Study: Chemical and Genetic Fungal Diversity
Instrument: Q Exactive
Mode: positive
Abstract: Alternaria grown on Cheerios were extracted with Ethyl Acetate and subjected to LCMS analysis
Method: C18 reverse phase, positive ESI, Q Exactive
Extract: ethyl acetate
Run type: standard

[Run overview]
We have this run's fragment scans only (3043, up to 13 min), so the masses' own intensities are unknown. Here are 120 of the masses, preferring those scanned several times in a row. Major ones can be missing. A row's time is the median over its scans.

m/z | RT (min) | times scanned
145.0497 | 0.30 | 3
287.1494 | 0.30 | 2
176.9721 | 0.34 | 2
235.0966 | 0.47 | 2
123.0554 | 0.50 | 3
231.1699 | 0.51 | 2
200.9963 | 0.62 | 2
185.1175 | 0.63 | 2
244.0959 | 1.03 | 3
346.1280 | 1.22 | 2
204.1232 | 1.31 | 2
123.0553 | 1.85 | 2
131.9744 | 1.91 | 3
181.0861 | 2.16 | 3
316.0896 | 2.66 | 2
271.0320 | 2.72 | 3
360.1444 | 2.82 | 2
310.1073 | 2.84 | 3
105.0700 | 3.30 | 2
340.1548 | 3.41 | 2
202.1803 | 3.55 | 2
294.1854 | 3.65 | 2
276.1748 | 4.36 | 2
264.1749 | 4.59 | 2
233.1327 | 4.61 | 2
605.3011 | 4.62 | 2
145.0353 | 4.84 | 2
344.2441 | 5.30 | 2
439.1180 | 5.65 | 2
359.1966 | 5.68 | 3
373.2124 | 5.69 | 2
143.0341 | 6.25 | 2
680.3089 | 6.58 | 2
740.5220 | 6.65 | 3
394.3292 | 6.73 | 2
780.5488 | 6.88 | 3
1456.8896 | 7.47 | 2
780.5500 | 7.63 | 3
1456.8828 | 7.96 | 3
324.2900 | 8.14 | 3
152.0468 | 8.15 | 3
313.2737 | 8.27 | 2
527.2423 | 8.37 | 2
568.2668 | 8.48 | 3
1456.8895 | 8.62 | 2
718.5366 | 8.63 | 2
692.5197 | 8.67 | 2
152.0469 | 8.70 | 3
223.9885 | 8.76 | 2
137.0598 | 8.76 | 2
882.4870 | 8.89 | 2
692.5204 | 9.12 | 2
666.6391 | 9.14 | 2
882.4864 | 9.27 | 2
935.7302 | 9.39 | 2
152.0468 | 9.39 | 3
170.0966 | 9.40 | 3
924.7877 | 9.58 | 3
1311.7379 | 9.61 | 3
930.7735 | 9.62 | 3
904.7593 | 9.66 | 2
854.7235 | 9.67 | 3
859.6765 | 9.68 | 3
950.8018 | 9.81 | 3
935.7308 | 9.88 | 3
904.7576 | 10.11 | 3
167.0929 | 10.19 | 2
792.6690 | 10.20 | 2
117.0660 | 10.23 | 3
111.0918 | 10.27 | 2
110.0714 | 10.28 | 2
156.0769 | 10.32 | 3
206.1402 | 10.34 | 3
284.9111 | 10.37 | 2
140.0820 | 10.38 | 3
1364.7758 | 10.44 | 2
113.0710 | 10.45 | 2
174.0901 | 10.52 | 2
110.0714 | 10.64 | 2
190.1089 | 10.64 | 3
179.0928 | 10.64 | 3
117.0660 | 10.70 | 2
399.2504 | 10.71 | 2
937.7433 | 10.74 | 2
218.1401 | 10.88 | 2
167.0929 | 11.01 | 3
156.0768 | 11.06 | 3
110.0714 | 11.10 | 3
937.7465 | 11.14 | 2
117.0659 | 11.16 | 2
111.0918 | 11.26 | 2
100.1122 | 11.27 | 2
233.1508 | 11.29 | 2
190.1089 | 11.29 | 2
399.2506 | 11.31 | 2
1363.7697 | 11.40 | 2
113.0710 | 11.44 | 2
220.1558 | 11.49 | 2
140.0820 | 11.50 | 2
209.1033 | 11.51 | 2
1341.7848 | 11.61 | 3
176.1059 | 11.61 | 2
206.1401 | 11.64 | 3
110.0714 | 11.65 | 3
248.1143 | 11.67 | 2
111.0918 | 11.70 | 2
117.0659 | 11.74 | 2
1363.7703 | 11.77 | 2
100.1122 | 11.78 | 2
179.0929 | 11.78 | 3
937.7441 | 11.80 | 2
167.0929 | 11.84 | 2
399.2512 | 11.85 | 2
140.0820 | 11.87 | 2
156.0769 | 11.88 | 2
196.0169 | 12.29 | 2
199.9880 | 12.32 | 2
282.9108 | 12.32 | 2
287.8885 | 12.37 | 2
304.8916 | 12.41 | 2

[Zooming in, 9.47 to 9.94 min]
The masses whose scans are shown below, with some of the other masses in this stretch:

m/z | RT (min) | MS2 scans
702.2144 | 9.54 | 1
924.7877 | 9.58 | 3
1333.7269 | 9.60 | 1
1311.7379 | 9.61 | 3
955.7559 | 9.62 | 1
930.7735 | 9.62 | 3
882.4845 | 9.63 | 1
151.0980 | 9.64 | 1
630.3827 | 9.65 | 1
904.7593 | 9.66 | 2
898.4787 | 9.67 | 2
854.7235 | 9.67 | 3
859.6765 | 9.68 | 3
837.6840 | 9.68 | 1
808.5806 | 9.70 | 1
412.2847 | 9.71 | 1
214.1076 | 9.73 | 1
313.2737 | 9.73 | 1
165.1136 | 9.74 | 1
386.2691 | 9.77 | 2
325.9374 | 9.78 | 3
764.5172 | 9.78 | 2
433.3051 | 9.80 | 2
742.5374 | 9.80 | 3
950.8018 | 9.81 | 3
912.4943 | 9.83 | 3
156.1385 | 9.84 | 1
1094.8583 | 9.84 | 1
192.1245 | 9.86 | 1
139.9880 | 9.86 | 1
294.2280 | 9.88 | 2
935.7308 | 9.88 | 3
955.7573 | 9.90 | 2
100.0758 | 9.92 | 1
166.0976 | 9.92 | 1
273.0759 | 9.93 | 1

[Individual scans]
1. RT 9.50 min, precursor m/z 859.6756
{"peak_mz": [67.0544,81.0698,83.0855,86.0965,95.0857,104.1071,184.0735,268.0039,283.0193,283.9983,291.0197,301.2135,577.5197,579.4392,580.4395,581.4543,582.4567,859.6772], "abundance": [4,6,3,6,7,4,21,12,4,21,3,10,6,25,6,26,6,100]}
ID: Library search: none. No formula scored well. Small ions: 104.1071 C5H14NO+, 95.0857 C7H11+, 86.0965 C5H12N+, 83.0855 C6H11+, 81.0698 C6H9+, 67.0544 C5H7+.

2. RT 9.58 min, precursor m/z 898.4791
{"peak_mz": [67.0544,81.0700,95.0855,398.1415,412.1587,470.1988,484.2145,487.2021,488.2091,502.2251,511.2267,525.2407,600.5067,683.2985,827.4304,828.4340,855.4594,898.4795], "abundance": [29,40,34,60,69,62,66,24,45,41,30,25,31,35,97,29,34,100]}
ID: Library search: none. No formula scored well. Small ions: 95.0855 C7H11+, 81.0700 C6H9+, 67.0544 C5H7+.

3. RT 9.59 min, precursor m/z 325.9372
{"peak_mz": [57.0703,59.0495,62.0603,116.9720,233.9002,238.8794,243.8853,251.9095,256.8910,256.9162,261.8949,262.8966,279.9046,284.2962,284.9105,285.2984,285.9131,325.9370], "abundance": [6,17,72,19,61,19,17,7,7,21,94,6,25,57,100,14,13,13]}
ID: Likely inorganic or metal-containing ion. Confidence 0.80.

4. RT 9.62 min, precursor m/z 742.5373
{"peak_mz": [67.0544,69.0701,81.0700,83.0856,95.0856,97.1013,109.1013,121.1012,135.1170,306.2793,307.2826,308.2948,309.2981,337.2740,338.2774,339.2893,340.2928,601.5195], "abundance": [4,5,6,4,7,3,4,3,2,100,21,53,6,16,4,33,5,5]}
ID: Tentatively LNAPE 18:1/N-18:2, CCCCCC=CCC=CCCCCCCCC(=O)NCCOP(=O)(O)OCC(O)COC(=O)CCCCCCCC=CCCCCCCCC or a related isomer (C41H76NO8P, [M+H]+). Confidence 0.56.
Peak formulas, by exact mass: 601.5195: C39H69O4+; 339.2893: C21H39O3+; 337.2740: C21H37O3+; 308.2948: C20H38NO+; 306.2793: C20H36NO+; 95.0856: C7H11+; 83.0856: C6H11+; 81.0700: C6H9+; 69.0701: C5H9+; 67.0544: C5H7+

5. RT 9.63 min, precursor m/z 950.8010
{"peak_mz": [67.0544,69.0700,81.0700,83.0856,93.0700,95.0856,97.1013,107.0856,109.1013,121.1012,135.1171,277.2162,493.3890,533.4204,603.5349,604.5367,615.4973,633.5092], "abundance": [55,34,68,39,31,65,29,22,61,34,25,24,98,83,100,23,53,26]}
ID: Tentative composition C57H108NO9+.
Peak formulas, by exact mass: 633.5092: C39H69O6+; 603.5349: C39H71O4+; 533.4204: C33H57O5+; 493.3890: C30H53O5+; 277.2162: C18H29O2+; 135.1171: C10H15+; 121.1012: C9H13+; 109.1013: C8H13+; 107.0856: C8H11+; 97.1013: C7H13+; 95.0856: C7H11+; 93.0700: C7H9+; 83.0856: C6H11+; 81.0700: C6H9+; 69.0700: C5H9+; 67.0544: C5H7+

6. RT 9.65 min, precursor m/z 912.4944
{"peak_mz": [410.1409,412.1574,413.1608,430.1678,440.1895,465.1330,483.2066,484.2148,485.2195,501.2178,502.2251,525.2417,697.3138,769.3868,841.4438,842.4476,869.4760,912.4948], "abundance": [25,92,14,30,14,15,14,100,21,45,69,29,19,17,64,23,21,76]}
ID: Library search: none. No formula scored well.

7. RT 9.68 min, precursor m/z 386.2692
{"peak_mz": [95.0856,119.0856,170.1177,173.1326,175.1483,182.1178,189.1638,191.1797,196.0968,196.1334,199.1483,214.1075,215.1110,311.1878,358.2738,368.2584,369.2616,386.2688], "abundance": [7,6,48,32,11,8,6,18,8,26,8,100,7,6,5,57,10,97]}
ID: Likely formula C24H35NO3 ([M+H]+, ion C24H36NO3+). Confidence 0.92.
Peak formulas, by exact mass: 386.2688: C24H36NO3+ precursor; 368.2584: C24H34NO2+ loss of H2O; 358.2738: C23H36NO2+ loss of CO; 199.1483: C15H19+; 196.1334: C11H18NO2+; 196.0968: C10H14NO3+; 191.1797: C14H23+; 189.1638: C14H21+; 182.1178: C10H16NO2+; 175.1483: C13H19+; 173.1326: C13H17+; 170.1177: C9H16NO2+; 119.0856: C9H11+; 95.0856: C7H11+

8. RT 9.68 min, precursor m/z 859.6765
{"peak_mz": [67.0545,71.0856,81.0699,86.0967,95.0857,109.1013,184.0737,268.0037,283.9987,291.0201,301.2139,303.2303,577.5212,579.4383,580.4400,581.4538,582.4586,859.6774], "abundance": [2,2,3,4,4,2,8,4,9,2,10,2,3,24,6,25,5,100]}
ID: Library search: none. No formula scored well. Small ions: 109.1013 C8H13+, 95.0857 C7H11+, 86.0967 C5H12N+, 81.0699 C6H9+, 71.0856 C5H11+, 67.0545 C5H7+.

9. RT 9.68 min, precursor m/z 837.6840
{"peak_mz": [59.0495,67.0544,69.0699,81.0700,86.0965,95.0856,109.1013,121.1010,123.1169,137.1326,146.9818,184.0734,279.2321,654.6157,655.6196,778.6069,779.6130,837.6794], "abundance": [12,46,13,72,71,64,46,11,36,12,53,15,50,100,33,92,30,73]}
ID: Likely formula C47H95N2O6P ([M+Na]+, ion C47H95N2NaO6P+). A better scan would help confirm this. Confidence 0.74.
Peak formulas, by exact mass: 837.6794: C47H95N2NaO6P+ precursor; 778.6069: C44H86NNaO6P+ loss of C3H9N; 654.6157: C42H81NNaO2+; 279.2321: C18H31O2+; 146.9818: C2H5NaO4P+; 137.1326: C10H17+; 123.1169: C9H15+; 121.1010: C9H13+; 109.1013: C8H13+; 95.0856: C7H11+; 86.0965: C5H12N+; 81.0700: C6H9+; 69.0699: C5H9+; 67.0544: C5H7+; 59.0495: C3H7O+

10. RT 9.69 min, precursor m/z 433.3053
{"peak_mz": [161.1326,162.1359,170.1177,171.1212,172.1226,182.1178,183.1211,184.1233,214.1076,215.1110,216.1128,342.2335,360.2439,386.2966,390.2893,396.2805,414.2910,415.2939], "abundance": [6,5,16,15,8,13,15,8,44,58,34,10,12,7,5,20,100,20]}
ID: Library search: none. No formula scored well. Small ions: 170.1177 C9H16NO2+, 161.1326 C12H17+.

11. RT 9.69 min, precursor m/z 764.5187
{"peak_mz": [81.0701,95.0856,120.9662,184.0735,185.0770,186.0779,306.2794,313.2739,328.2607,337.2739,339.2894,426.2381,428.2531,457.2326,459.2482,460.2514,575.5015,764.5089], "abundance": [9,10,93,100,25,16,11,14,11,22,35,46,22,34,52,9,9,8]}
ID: Tentative composition C41H76NNaO8P+. Another ion of the same compound would help confirm this. Confidence 0.89.
Peak formulas, by exact mass: 575.5015: C35H68NaO4+; 459.2482: C21H41NaO7P+; 457.2326: C21H39NaO7P+; 428.2531: C20H40NNaO5P+; 426.2381: C20H38NNaO5P+; 339.2894: C21H39O3+; 337.2739: C21H37O3+; 328.2607: C20H35NNaO+; 313.2739: C19H37O3+; 306.2794: C20H36NO+; 95.0856: C7H11+; 81.0701: C6H9+

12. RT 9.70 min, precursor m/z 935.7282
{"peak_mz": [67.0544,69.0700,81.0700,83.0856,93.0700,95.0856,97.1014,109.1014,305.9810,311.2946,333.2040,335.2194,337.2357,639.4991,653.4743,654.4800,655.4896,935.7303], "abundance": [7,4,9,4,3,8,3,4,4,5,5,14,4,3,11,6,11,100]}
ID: Tentative composition C57H100NaO8+.
Peak formulas, by exact mass: 935.7303: C57H100NaO8+ precursor; 655.4896: C39H68NaO6+; 653.4743: C39H66NaO6+; 639.4991: C41H67O5+; 337.2357: C18H34NaO4+; 335.2194: C18H32NaO4+; 333.2040: C18H30NaO4+; 311.2946: C20H39O2+; 109.1014: C8H13+; 97.1014: C7H13+; 95.0856: C7H11+; 93.0700: C7H9+; 83.0856: C6H11+; 81.0700: C6H9+; 69.0700: C5H9+; 67.0544: C5H7+

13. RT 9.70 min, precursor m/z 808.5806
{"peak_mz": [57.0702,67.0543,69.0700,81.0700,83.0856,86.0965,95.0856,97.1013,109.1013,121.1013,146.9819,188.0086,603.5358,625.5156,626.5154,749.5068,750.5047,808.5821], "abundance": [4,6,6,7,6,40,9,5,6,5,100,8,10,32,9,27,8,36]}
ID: Likely formula C44H84NO8P ([M+Na]+, ion C44H84NNaO8P+). Confidence 0.82.
Peak formulas, by exact mass: 808.5821: C44H84NNaO8P+ precursor; 750.5047: C40H74NNaO8P+ loss of C4H10; 749.5068: C41H75NaO8P+ loss of C3H9N; 603.5358: C39H71O4+; 188.0086: C4H8NNaO4P+; 146.9819: C2H5NaO4P+; 121.1013: C9H13+; 109.1013: C8H13+; 97.1013: C7H13+; 95.0856: C7H11+; 86.0965: C5H12N+; 83.0856: C6H11+; 81.0700: C6H9+; 69.0700: C5H9+; 67.0543: C5H7+; 57.0702: C4H9+

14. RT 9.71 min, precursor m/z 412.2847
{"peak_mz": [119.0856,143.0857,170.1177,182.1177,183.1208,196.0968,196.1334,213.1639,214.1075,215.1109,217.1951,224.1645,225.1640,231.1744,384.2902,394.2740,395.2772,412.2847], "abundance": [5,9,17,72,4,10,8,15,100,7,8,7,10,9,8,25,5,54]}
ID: The ion is C26H38NO3+. Confidence 0.99. Class: Prenol lipids.
Peak formulas, by exact mass: 412.2847: C26H38NO3+ precursor; 394.2740: C26H36NO2+ loss of H2O; 384.2902: C25H38NO2+ loss of CO; 231.1744: C16H23O+; 225.1640: C17H21+; 224.1645: C13H22NO2+; 217.1951: C16H25+; 213.1639: C16H21+; 196.1334: C11H18NO2+; 196.0968: C10H14NO3+; 182.1177: C10H16NO2+; 170.1177: C9H16NO2+; 143.0857: C11H11+; 119.0856: C9H11+

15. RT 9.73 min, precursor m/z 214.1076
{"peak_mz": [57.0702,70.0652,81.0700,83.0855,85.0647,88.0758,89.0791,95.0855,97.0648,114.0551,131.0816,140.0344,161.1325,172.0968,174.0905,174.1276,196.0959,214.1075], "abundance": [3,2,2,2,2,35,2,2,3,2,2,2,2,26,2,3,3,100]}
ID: Tentative composition C10H16NO4+. Confidence 0.63.
Peak formulas, by exact mass: 214.1075: C10H16NO4+ precursor; 172.0968: C8H14NO3+ loss of C2H2O; 140.0344: C6H6NO3+ loss of C4H10O; 114.0551: C5H8NO2+; 97.0648: C6H9O+; 95.0855: C7H11+; 88.0758: C4H10NO+; 85.0647: C5H9O+; 83.0855: C6H11+; 81.0700: C6H9+; 70.0652: C4H8N+; 57.0702: C4H9+

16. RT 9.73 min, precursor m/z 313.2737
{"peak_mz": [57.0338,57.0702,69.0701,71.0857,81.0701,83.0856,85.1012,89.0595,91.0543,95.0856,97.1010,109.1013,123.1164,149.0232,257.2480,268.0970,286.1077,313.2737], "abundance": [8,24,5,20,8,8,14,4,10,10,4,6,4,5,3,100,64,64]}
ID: The ion is C19H37O3+. Some main peaks are unassigned, so the spectrum may be mixed.

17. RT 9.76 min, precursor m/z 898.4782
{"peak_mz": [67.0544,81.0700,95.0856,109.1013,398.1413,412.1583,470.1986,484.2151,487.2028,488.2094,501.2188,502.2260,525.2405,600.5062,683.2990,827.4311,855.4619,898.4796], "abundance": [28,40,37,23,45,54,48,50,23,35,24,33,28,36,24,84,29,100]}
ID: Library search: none. No formula scored well. Small ions: 109.1013 C8H13+, 95.0856 C7H11+, 81.0700 C6H9+, 67.0544 C5H7+.

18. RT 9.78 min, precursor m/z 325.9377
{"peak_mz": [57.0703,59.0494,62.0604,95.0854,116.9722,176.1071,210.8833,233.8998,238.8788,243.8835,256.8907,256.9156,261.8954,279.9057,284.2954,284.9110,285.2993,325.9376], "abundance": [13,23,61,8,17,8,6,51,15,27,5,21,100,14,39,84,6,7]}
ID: Likely inorganic or metal-containing ion. Confidence 0.80.

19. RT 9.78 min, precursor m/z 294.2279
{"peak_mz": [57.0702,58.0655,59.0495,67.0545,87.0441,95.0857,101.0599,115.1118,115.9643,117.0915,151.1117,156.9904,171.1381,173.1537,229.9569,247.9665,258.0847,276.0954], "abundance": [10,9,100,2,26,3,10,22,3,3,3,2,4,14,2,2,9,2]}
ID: Likely formula C14H28O5 ([M+NH4]+, ion C14H32NO5+). Confidence 0.95.
Peak formulas, by exact mass: 173.1537: C10H21O2+; 115.1118: C7H15O+; 101.0599: C5H9O2+; 87.0441: C4H7O2+; 59.0495: C3H7O+; 57.0702: C4H9+

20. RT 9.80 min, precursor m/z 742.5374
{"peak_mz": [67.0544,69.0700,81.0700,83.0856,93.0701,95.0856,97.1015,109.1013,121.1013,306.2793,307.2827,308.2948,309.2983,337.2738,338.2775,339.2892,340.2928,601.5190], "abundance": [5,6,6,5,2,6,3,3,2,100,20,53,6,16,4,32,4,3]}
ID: Tentatively LNAPE 18:1/N-18:2, CCCCCC=CCC=CCCCCCCCC(=O)NCCOP(=O)(O)OCC(O)COC(=O)CCCCCCCC=CCCCCCCCC or a related isomer (C41H76NO8P, [M+H]+). Confidence 0.56.
Peak formulas, by exact mass: 339.2892: C21H39O3+; 337.2738: C21H37O3+; 308.2948: C20H38NO+; 306.2793: C20H36NO+; 95.0856: C7H11+; 83.0856: C6H11+; 81.0700: C6H9+; 69.0700: C5H9+; 67.0544: C5H7+

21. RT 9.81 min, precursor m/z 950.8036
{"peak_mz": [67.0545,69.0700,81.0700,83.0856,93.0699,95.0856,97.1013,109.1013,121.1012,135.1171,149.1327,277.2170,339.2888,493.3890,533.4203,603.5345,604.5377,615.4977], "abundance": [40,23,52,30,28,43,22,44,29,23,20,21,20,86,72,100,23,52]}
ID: Tentative composition C57H108NO9+.
Peak formulas, by exact mass: 603.5345: C39H71O4+; 533.4203: C33H57O5+; 493.3890: C30H53O5+; 339.2888: C21H39O3+; 277.2170: C18H29O2+; 149.1327: C11H17+; 135.1171: C10H15+; 121.1012: C9H13+; 109.1013: C8H13+; 97.1013: C7H13+; 95.0856: C7H11+; 93.0699: C7H9+; 83.0856: C6H11+; 81.0700: C6H9+; 69.0700: C5H9+; 67.0545: C5H7+

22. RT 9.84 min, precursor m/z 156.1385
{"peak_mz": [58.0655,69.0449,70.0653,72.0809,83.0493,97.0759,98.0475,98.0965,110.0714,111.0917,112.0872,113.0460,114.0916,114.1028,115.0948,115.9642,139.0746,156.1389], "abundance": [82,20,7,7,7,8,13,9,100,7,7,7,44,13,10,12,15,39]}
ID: The ion is C9H18NO+.

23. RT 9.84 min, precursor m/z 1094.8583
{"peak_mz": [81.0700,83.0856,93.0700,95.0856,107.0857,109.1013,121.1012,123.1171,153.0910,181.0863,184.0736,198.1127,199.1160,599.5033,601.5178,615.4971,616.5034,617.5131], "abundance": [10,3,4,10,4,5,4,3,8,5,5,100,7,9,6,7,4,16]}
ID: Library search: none. No formula scored well. Small ions: 95.0856 C7H11+, 81.0700 C6H9+.

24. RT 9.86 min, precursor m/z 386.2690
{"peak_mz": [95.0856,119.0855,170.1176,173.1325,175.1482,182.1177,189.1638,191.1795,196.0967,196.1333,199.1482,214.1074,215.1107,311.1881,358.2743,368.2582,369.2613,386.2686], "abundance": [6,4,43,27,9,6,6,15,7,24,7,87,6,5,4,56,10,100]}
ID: Likely formula C24H35NO3 ([M+H]+, ion C24H36NO3+). Confidence 0.92.
Peak formulas, by exact mass: 386.2686: C24H36NO3+ precursor; 368.2582: C24H34NO2+ loss of H2O; 358.2743: C23H36NO2+ loss of CO; 199.1482: C15H19+; 196.1333: C11H18NO2+; 196.0967: C10H14NO3+; 191.1795: C14H23+; 189.1638: C14H21+; 182.1177: C10H16NO2+; 175.1482: C13H19+; 173.1325: C13H17+; 170.1176: C9H16NO2+; 119.0855: C9H11+; 95.0856: C7H11+

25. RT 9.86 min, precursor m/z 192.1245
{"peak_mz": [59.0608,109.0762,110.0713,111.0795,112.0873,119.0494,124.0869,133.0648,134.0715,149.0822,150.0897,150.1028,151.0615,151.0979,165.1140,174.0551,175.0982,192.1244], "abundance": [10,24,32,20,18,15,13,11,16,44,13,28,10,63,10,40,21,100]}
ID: Tentative composition C9H14N5+. Confidence 0.58.
Peak formulas, by exact mass: 192.1244: C9H14N5+ precursor; 175.0982: C9H11N4+ loss of NH3; 165.1140: C8H13N4+ loss of HCN; 151.0979: C7H11N4+ loss of C2H3N; 150.1028: C8H12N3+ loss of CH2N2; 150.0897: C7H10N4+•; 149.0822: C7H9N4+ loss of C2H5N; 134.0715: C7H8N3+ loss of C2H6N2; 124.0869: C6H10N3+ loss of C3H4N2; 112.0873: C5H10N3+ loss of C4H4N2; 110.0713: C5H8N3+ loss of C4H6N2; 109.0762: C6H9N2+ loss of C3H5N3; 59.0608: C2H7N2+

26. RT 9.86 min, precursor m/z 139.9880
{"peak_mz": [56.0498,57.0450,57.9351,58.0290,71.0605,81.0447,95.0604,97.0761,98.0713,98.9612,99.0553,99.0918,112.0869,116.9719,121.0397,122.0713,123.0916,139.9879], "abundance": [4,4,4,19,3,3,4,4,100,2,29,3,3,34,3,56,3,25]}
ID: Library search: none. No formula scored well.

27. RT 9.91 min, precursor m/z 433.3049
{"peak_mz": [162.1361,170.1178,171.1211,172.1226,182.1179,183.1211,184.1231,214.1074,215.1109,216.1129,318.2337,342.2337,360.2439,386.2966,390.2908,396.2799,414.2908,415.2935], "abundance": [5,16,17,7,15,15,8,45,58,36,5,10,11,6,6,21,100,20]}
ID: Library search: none. No formula scored well. Small ions: 170.1178 C9H16NO2+.

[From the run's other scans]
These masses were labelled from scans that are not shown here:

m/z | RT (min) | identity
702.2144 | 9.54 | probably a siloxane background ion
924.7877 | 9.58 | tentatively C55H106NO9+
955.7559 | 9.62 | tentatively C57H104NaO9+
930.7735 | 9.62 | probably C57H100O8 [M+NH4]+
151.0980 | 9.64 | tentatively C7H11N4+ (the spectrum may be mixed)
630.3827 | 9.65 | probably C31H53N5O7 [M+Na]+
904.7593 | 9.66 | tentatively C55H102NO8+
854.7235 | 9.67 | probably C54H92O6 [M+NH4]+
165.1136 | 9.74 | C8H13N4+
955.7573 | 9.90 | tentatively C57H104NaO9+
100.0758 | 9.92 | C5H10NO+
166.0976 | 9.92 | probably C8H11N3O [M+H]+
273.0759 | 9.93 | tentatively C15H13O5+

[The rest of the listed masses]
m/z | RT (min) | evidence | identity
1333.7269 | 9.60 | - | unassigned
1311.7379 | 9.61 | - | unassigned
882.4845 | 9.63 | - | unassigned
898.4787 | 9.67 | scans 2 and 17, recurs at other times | unassigned (perhaps background, or a peak's tail)
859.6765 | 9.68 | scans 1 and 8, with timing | probably [M+Na]+ of the molecule that gives 854.7235 (C54H92O6)
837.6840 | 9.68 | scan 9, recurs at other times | probably C47H95N2O6P [M+Na]+ (perhaps background, or a peak's tail)
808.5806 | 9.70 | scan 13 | probably C44H84NO8P [M+Na]+
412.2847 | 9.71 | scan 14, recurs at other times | C26H38NO3+ (perhaps background, or a peak's tail)
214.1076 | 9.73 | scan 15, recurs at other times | tentatively C10H16NO4+ (perhaps background, or a peak's tail)
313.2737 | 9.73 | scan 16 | probably C19H37O3+ (the spectrum may be mixed)
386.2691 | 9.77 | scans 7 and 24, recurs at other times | probably C24H35NO3 [M+H]+ (perhaps background, or a peak's tail)
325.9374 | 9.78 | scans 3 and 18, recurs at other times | probably an inorganic or metal-containing ion (perhaps background, or a peak's tail)
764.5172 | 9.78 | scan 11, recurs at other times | tentatively C41H76NNaO8P+ (perhaps background, or a peak's tail)
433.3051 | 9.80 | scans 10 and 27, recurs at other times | unassigned (perhaps background, or a peak's tail)
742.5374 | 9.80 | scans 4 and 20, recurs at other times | tentatively LNAPE 18:1/N-18:2 or an isomer, C41H76NO8P [M+H]+ (perhaps background, or a peak's tail)
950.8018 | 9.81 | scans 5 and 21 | tentatively C57H108NO9+
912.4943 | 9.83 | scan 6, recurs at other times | unassigned (perhaps background, or a peak's tail)
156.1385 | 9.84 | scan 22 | probably C9H18NO+
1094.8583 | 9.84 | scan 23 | unassigned
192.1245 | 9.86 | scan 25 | tentatively C9H14N5+
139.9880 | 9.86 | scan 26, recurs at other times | unassigned (perhaps background, or a peak's tail)
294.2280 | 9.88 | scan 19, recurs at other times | probably C14H28O5 [M+NH4]+ (perhaps background, or a peak's tail)
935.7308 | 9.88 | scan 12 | tentatively C57H100NaO8+

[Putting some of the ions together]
- At 9.67 min, 2 masses probably come from one molecule, C54H92O6: 854.7235 [M+NH4]+ and 859.6765 [M+Na]+.